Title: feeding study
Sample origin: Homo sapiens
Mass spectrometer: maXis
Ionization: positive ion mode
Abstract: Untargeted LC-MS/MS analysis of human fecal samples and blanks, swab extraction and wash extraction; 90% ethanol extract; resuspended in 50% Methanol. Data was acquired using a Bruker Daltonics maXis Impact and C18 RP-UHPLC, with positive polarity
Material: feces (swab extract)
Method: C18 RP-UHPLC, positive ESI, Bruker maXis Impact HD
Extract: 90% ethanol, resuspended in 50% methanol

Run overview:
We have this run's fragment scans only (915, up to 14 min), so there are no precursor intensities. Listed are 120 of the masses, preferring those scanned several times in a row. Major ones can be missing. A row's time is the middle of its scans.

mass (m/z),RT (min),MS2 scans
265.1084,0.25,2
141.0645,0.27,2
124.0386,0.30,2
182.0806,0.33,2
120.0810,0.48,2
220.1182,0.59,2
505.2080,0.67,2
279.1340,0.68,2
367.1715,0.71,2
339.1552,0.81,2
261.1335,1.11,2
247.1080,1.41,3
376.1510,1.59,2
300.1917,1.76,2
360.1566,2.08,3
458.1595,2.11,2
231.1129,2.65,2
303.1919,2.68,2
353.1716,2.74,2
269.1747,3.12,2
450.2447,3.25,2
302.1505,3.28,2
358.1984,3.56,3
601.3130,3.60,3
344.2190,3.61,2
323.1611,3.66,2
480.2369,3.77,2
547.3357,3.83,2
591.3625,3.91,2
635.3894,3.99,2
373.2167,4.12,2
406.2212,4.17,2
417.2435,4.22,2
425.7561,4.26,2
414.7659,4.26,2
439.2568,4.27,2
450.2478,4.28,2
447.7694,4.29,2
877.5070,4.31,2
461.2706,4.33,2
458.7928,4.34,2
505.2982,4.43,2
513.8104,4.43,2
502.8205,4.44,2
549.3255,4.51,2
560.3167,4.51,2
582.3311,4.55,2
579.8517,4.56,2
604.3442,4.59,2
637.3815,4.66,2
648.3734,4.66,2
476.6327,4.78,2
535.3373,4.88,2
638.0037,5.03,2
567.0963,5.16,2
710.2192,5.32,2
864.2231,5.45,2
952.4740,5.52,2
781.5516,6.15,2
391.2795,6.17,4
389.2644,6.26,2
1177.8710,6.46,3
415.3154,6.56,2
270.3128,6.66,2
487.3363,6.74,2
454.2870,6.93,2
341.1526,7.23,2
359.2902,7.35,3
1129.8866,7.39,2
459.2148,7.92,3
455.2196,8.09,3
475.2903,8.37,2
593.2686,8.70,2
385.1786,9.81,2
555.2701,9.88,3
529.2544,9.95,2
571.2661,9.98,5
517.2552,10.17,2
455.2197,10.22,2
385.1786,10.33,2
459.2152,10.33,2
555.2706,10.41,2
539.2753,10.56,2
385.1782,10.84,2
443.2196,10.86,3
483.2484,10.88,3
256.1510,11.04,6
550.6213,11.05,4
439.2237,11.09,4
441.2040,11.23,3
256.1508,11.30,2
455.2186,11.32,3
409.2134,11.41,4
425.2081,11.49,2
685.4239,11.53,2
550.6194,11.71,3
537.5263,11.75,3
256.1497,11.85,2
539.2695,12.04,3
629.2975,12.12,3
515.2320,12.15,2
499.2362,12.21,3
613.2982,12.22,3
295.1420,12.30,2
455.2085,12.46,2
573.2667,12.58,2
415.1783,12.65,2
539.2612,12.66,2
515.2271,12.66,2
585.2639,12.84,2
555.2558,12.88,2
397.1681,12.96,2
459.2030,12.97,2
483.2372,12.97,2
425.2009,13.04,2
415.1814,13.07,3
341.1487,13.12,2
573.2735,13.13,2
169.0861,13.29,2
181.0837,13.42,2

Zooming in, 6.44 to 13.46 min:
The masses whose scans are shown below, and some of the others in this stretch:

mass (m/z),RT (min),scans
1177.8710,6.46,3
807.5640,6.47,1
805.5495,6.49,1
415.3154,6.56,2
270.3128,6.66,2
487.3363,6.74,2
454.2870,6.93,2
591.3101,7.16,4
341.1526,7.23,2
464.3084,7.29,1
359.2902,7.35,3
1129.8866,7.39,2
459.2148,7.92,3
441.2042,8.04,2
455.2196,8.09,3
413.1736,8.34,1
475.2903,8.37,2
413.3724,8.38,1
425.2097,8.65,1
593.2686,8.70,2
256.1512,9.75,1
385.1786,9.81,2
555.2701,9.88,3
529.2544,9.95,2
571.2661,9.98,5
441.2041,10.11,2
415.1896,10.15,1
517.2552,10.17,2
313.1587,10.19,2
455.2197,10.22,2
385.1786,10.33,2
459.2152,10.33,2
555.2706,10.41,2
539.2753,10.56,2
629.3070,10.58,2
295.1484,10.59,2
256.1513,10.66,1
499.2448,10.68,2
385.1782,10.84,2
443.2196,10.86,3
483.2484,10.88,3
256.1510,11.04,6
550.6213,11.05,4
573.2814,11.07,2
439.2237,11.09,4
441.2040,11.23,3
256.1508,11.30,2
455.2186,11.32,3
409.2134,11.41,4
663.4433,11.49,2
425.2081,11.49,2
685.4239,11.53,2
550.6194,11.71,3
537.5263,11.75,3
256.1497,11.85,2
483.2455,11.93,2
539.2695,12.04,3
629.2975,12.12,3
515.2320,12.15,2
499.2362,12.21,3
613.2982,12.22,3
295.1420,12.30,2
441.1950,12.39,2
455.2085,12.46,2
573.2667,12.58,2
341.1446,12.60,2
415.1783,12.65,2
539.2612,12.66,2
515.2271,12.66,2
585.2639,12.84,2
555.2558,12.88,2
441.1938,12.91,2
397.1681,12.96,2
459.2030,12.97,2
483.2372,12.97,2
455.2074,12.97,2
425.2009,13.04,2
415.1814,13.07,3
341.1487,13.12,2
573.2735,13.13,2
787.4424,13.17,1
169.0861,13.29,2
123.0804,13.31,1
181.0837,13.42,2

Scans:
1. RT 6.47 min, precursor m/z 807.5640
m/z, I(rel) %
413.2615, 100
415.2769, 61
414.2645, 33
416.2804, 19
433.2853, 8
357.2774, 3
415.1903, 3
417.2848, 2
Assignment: Composition C48H80NaO8+; not identified further. Some main peaks are unassigned, so the spectrum may be mixed.

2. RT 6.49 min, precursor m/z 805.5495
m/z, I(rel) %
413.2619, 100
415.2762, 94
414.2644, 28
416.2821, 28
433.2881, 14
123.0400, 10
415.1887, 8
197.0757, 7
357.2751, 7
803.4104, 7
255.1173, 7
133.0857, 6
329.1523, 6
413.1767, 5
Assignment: Best ion formula, uncertain: C48H78NaO8+. Another ion of the same compound would help confirm this. Some main peaks are unassigned, so the spectrum may be mixed.

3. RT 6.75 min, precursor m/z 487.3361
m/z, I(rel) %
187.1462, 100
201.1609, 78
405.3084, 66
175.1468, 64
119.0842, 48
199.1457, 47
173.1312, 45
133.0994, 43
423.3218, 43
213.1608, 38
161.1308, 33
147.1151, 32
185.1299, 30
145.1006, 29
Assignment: Precursor loses CH2O2 + H2O to 423.3218. No confident formula. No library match.

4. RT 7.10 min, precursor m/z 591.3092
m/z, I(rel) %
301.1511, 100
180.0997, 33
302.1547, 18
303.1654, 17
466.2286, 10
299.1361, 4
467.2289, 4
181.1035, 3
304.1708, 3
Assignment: Best ion formula, uncertain: C33H41N4O6+. The selected precursor is its M+2 isotope peak.

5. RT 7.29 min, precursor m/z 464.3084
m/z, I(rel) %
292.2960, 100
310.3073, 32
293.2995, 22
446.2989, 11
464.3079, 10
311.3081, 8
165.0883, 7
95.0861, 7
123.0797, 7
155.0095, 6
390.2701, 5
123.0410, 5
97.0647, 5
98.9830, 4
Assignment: Best ion formula, uncertain: C23H47NO6P+. This scan alone may not settle the call.

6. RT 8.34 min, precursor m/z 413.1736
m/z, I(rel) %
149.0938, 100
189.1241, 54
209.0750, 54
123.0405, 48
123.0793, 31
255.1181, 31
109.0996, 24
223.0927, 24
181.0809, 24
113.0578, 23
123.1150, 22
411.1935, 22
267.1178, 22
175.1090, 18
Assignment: Precursor loses C6H10O4 to 267.1178. No confident formula. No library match.

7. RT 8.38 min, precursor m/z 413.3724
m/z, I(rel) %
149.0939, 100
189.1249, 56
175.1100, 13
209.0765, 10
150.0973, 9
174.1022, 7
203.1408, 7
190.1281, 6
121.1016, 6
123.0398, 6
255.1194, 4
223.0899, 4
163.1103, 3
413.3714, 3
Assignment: By mass alone: 121.1016 C9H13+. Ranked ion formulas (unconfirmed): C24H49N2O3+, score 0.26. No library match. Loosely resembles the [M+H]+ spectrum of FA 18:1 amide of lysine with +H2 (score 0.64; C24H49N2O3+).

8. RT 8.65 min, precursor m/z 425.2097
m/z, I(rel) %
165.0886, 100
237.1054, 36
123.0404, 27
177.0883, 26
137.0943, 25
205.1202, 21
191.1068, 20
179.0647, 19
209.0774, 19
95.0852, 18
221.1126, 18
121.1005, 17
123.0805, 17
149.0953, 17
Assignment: No confident formula. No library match.

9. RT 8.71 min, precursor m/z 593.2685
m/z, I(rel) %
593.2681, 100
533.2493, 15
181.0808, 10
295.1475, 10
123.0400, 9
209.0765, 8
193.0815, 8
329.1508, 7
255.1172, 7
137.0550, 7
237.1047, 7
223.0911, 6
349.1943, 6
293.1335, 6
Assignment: Precursor loses C2H4O2 to 533.2493. No confident formula. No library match.

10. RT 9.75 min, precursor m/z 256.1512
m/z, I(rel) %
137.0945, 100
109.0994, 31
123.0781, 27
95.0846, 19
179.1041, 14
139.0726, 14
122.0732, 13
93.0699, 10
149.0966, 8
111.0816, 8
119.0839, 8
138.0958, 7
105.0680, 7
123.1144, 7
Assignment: Ranked ion formulas (unconfirmed): C11H23NNaO4+, score 0.13. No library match.

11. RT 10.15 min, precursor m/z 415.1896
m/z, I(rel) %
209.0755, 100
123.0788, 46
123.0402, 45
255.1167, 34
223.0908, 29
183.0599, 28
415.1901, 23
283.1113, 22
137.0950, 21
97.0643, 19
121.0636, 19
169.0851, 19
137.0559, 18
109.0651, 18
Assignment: Best ion formula, uncertain: C18H32NaO9+. Another ion of the same compound would help confirm this.
Peaks:
m/z 97.0643 C6H9O+
m/z 109.0651 C7H9O+
m/z 123.0402 C5H8NaO2+
m/z 137.0559 C6H10NaO2+
m/z 415.1901 C18H32NaO9+ (precursor)

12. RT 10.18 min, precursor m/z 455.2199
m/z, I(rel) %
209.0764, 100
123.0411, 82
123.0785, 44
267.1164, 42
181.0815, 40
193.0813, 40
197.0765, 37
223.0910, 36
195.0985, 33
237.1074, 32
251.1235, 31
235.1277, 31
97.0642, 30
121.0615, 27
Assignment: C21H36NaO9+; most likely C21H36O9 as [M+Na]+. No structure assigned. This scan alone may not settle the call.
Peaks:
m/z 97.0642 C6H9O+
m/z 121.0615 C6H10NaO+
m/z 123.0411 C5H8NaO2+
m/z 123.0785 C6H12NaO+
m/z 195.0985 C9H16NaO3+
m/z 197.0765 C8H14NaO4+
m/z 209.0764 C9H14NaO4+
m/z 237.1074 C11H18NaO4+
m/z 251.1235 C12H20NaO4+

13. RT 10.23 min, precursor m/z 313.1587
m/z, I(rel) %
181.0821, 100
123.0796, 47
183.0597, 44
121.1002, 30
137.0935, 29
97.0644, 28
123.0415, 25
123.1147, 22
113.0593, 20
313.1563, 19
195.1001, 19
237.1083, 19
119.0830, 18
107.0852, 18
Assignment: Best ion formula, uncertain: C14H26NaO6+. This spectrum alone may not be enough to confirm it.
Peaks:
m/z 97.0644 C6H9O+
m/z 107.0852 C8H11+
m/z 113.0593 C6H9O2+
m/z 123.0415 C5H8NaO2+
m/z 137.0935 C7H14NaO+
m/z 181.0821 C8H14NaO3+
m/z 237.1083 C11H18NaO4+

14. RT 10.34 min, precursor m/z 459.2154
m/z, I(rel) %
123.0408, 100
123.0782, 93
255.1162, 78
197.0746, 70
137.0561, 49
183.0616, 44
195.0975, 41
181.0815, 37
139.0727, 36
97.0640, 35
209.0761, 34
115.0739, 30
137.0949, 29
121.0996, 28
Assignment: Reads as magnesium adduct ion (MgC16H38N3O8Cl+).

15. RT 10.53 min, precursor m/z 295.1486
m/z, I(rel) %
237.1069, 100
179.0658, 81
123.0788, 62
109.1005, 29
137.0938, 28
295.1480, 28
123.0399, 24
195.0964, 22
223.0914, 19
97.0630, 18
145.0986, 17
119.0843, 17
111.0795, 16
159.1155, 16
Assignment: Best ion formula, uncertain: C14H24NaO5+. This scan alone may not settle the call.
Peaks:
m/z 97.0630 C4H10NaO+
m/z 137.0938 C7H14NaO+

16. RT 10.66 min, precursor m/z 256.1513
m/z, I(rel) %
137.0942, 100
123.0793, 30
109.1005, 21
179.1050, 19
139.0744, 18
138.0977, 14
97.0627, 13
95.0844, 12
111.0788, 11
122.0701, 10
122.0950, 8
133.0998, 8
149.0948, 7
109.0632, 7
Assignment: Composition C13H22NO4+; not identified further. Some main peaks are unassigned, so the spectrum may be mixed.

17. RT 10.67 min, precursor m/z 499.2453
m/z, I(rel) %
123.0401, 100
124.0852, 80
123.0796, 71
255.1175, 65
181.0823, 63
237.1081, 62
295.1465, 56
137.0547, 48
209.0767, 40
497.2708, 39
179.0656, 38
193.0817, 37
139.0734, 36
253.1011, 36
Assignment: Best ion formula, uncertain: C23H40NaO10+.
Peaks:
m/z 123.0401 C5H8NaO2+
m/z 139.0734 C6H12NaO2+
m/z 181.0823 C8H14NaO3+
m/z 193.0817 C9H14NaO3+
m/z 209.0767 C9H14NaO4+
m/z 237.1081 C11H18NaO4+
m/z 255.1175 C20H15+

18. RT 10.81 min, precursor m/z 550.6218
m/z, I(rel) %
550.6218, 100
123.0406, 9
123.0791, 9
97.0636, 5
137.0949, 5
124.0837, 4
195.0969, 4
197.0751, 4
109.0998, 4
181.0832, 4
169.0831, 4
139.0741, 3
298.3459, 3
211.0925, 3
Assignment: No confident formula. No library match.

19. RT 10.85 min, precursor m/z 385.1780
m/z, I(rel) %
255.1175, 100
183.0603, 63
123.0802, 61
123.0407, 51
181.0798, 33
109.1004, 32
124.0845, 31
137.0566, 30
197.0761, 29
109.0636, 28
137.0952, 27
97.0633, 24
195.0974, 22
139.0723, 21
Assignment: No confident formula. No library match.

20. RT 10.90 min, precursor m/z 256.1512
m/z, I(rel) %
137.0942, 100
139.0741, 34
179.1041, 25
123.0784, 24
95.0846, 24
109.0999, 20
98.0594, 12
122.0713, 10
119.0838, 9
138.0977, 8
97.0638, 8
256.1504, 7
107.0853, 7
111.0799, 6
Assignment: Ranked ion formulas (unconfirmed): C11H23NNaO4+, score 0.12. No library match.

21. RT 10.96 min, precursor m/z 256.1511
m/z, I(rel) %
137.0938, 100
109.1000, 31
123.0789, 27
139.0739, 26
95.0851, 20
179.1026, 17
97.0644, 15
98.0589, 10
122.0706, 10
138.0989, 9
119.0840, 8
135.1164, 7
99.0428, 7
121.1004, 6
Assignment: Composition C13H22NO4+; not identified further.
Peaks:
m/z 95.0851 C7H11+
m/z 97.0644 C6H9O+
m/z 98.0589 C5H8NO+
m/z 99.0428 C5H7O2+
m/z 109.1000 C8H13+
m/z 119.0840 C9H11+
m/z 121.1004 C9H13+
m/z 123.0789 C8H11O+
m/z 135.1164 C10H15+
m/z 139.0739 C8H11O2+

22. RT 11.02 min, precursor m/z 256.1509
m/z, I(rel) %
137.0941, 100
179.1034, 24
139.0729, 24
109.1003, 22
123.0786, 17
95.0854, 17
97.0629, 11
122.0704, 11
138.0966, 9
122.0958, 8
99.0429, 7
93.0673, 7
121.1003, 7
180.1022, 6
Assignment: Ranked ion formulas (unconfirmed): C11H23NNaO4+, score 0.10. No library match.

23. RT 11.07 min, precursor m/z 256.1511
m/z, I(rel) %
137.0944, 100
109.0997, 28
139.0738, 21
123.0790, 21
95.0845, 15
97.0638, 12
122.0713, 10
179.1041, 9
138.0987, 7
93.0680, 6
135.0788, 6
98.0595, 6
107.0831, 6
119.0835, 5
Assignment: Composition C13H22NO4+; not identified further.
Peaks:
m/z 95.0845 C7H11+
m/z 97.0638 C6H9O+
m/z 98.0595 C5H8NO+
m/z 109.0997 C8H13+
m/z 123.0790 C8H11O+
m/z 135.0788 C9H11O+
m/z 139.0738 C8H11O2+

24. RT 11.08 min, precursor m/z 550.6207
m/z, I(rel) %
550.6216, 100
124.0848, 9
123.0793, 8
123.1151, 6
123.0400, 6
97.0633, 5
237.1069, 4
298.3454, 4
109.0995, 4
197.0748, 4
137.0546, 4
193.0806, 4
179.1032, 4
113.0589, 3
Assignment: No confident formula. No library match.

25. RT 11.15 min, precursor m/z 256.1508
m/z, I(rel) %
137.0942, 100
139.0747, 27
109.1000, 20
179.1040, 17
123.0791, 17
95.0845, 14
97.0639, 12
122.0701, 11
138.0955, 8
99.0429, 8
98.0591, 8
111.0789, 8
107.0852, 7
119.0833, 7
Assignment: Ranked ion formulas (unconfirmed): C11H23NNaO4+, score 0.10. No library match.

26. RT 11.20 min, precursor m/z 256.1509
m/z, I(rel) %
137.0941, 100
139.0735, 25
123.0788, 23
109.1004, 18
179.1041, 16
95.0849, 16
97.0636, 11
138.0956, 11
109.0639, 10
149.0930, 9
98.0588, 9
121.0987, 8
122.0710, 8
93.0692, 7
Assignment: Composition C13H22NO4+; not identified further. Some main peaks are unassigned, so the spectrum may be mixed.

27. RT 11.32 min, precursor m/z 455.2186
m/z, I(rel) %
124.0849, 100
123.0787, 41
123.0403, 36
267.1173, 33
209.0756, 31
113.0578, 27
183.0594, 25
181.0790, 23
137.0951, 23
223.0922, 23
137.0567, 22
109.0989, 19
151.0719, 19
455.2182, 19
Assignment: No confident formula. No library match.

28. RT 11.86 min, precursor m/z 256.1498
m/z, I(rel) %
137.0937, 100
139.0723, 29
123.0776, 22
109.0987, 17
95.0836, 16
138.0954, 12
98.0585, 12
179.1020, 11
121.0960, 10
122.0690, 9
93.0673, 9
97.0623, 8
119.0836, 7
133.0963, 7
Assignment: By mass alone: 133.0963 C5H13N2O2+, 121.0960 C4H13N2O2+. No confident formula. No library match.

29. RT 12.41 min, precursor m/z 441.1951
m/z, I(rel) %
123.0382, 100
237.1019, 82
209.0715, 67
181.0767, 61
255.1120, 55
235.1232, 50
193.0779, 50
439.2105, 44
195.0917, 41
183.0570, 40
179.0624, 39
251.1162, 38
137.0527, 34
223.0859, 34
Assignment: No confident formula. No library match.

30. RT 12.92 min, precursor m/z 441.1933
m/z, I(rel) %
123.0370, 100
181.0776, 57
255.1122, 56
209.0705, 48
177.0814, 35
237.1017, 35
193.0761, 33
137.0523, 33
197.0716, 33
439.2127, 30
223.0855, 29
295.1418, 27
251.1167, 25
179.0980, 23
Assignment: No confident formula. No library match.

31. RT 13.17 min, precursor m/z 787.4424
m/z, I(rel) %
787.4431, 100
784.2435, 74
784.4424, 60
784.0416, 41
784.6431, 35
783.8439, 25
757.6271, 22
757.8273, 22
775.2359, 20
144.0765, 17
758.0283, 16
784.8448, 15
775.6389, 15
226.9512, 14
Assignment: No confident formula. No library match.

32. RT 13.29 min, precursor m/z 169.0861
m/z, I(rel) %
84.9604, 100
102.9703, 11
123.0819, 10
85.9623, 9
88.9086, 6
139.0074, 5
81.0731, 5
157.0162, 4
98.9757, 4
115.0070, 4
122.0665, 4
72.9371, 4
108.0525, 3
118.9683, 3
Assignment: Precursor loses CH2O2 to 123.0819. By mass alone: 123.0819 C8H11O+. No confident formula. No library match.

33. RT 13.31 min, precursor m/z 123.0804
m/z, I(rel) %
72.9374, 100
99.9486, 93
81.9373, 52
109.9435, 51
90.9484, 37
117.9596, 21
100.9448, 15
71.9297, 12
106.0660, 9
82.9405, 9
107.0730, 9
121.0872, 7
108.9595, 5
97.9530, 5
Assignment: Best ion formula, uncertain: C8H11O+. This spectrum alone may not be enough to confirm it. Some main peaks are unassigned, so the spectrum may be mixed.

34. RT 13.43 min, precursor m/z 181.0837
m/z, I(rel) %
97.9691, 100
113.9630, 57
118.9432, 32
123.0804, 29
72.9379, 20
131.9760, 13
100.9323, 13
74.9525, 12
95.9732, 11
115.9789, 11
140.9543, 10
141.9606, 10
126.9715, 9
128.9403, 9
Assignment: Likely inorganic or metal-containing ion.

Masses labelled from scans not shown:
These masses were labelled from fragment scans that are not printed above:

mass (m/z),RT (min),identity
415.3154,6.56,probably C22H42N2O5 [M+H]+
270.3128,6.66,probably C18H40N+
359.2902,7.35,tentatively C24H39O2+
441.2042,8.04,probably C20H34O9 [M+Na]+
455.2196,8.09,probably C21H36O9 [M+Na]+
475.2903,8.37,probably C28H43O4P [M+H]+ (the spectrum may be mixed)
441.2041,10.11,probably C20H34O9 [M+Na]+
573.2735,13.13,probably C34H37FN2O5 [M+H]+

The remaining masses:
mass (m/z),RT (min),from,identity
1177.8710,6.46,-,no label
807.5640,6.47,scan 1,probably C48H80NaO8+ (the spectrum may be mixed)
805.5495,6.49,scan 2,tentatively C48H78NaO8+ (the spectrum may be mixed)
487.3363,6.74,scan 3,no label
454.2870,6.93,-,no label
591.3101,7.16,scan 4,perhaps an isotope peak of C33H41N4O6+
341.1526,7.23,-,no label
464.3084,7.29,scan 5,tentatively C23H47NO6P+
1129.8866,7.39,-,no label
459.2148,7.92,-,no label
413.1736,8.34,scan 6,no label
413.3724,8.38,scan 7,no label
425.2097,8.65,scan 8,no label
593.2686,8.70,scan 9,no label
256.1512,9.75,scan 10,no label
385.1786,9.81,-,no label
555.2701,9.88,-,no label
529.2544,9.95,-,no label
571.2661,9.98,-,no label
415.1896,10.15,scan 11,tentatively C18H32NaO9+
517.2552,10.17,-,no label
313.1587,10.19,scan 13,tentatively C14H26NaO6+
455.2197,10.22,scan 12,probably C21H36O9 [M+Na]+
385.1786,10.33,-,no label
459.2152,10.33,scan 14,probably a magnesium adduct ion
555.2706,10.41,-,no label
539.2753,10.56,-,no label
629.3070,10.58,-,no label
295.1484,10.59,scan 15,tentatively C14H24NaO5+
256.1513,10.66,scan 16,probably C13H22NO4+ (the spectrum may be mixed)
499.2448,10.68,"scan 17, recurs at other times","tentatively C23H40NaO10+ (perhaps background, or a peak's tail)"
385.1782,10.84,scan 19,no label
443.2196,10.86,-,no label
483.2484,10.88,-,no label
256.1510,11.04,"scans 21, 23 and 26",C13H22NO4+
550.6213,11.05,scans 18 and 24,no label
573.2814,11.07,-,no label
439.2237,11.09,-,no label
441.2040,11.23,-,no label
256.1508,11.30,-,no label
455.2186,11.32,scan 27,no label
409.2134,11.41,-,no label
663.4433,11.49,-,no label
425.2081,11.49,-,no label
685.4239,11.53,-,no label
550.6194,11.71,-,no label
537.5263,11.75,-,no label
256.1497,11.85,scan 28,no label
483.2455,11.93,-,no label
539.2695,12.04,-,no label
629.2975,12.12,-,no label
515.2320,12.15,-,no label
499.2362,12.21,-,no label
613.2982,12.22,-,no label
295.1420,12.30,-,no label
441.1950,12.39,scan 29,no label
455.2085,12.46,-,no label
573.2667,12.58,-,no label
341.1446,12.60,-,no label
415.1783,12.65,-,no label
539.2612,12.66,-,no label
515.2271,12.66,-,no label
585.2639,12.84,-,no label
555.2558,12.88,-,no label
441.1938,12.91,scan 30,no label
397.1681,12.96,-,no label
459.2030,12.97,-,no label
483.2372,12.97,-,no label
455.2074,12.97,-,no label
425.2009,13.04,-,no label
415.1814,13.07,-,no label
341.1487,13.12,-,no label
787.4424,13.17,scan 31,no label
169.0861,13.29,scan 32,no label
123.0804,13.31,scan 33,tentatively C8H11O+ (the spectrum may be mixed)
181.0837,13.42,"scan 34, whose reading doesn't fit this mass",no label